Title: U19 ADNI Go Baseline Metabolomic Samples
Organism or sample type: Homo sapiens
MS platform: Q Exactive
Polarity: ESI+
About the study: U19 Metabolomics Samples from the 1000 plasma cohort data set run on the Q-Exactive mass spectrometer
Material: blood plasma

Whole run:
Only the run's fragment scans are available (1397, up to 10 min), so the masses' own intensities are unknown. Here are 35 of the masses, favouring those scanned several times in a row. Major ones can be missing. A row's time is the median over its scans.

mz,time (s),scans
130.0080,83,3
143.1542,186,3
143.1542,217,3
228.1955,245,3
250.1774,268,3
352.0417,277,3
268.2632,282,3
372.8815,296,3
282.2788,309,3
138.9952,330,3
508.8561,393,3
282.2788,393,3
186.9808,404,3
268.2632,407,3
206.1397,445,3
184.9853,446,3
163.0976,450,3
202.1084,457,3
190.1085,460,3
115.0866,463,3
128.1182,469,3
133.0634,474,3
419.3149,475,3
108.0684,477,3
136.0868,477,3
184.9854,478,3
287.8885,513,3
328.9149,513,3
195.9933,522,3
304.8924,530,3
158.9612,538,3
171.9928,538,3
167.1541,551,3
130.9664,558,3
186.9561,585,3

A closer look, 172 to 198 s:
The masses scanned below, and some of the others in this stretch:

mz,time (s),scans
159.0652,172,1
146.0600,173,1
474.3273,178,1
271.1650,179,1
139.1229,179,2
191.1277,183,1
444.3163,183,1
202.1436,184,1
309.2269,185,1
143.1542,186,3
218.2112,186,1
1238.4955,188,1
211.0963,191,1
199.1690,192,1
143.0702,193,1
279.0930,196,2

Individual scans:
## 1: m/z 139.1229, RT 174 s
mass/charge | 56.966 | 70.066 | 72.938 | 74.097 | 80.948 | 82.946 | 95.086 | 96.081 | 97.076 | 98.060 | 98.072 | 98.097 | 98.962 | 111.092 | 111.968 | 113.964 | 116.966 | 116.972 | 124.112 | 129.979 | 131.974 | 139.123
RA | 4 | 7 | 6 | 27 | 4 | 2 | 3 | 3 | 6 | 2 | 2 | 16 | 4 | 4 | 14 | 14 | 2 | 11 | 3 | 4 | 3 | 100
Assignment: Precursor loses C2H4 to 111.092, C3H6 to 97.076. Ion formula probably C8H15N2+. The call may need more than this one scan. Confidence 0.73.

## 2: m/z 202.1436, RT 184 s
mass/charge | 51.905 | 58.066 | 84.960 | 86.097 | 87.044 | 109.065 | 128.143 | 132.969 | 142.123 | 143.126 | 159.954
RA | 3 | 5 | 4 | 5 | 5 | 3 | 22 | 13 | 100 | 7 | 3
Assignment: Precursor loses C2H4O2 to 142.123, C2H2O3 to 128.143. C10H20NO3+; most likely C10H19NO3 as [M+H]+. No structure assigned. Confidence 0.84.

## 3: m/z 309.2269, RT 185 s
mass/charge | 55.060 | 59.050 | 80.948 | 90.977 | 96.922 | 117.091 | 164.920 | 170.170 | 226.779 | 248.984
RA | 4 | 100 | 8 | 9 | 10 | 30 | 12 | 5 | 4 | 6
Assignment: [M+H]+ of C15H32O6; best candidate, uncertain: PPG (5), CC(O)COC(C)COC(C)COC(C)COC(C)CO. Confidence 0.53. Likely class: Organooxygen compounds. This scan alone may not settle the call.
Chance of each structure for C15H32O6 [M+H]+: PPG (5), CC(O)COC(C)COC(C)COC(C)COC(C)CO: 53% | CC(O)COC(C)COCC(C)OCC(C)OCC(C)O: 6% | none of these: 41%

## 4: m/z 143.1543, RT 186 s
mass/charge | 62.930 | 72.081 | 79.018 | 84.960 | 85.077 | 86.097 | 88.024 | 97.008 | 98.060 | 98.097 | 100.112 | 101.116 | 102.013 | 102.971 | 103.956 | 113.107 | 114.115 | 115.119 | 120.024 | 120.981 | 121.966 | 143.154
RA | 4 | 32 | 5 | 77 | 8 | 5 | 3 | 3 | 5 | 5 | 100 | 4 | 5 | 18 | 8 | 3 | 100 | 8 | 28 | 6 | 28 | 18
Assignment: C8H19N2+; most likely C8H18N2 as [M+H]+. No structure assigned. Confidence 0.74.

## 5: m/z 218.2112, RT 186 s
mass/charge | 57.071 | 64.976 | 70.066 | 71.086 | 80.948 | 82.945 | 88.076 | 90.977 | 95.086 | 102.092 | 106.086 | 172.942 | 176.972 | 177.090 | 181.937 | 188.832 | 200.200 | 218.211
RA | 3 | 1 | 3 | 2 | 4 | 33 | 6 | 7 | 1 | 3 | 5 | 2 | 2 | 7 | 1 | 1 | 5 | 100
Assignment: Precursor loses H2O to 200.200. Ion formula C12H28NO2+; adduct and structure open.

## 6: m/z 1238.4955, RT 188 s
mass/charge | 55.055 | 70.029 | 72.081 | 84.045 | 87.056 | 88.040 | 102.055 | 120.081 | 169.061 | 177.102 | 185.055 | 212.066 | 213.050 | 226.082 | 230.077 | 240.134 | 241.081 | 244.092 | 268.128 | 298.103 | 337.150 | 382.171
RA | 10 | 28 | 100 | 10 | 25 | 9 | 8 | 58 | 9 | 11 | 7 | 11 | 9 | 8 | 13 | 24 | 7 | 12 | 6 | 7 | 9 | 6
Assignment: Small ions: 169.061 C7H9N2O3+, 120.081 C8H10N+, 88.040 C3H6NO2+, 87.056 C3H7N2O+, 84.045 C4H6NO+. No confident formula. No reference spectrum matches.

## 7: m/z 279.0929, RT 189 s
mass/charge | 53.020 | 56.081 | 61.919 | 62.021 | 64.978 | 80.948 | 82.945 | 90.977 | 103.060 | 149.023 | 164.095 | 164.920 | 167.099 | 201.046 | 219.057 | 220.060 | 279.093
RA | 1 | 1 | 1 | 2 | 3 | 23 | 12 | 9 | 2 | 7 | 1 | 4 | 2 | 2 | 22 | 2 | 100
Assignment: Ion formula C18H16OP+; adduct and structure open. This scan alone may not settle the call.

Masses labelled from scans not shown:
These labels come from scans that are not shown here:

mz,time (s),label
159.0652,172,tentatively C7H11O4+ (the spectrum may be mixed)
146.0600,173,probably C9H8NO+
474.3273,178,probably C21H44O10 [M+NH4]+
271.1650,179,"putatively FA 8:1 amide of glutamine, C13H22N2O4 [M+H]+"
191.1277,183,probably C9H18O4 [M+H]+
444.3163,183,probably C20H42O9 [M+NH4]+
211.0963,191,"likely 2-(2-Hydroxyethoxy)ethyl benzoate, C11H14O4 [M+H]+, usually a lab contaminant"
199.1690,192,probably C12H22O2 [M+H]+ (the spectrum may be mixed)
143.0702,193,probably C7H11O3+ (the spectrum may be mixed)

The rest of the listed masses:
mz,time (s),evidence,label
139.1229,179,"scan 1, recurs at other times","tentatively C8H15N2+ (perhaps background, or a peak's tail)"
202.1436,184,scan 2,probably C10H19NO3 [M+H]+
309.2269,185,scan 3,"tentatively PPG (5), C15H32O6 [M+H]+, usually a lab contaminant"
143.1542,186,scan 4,probably C8H18N2 [M+H]+
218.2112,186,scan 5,probably C12H28NO2+
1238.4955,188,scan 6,unknown
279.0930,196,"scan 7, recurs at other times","probably C18H16OP+ (perhaps background, or a peak's tail)"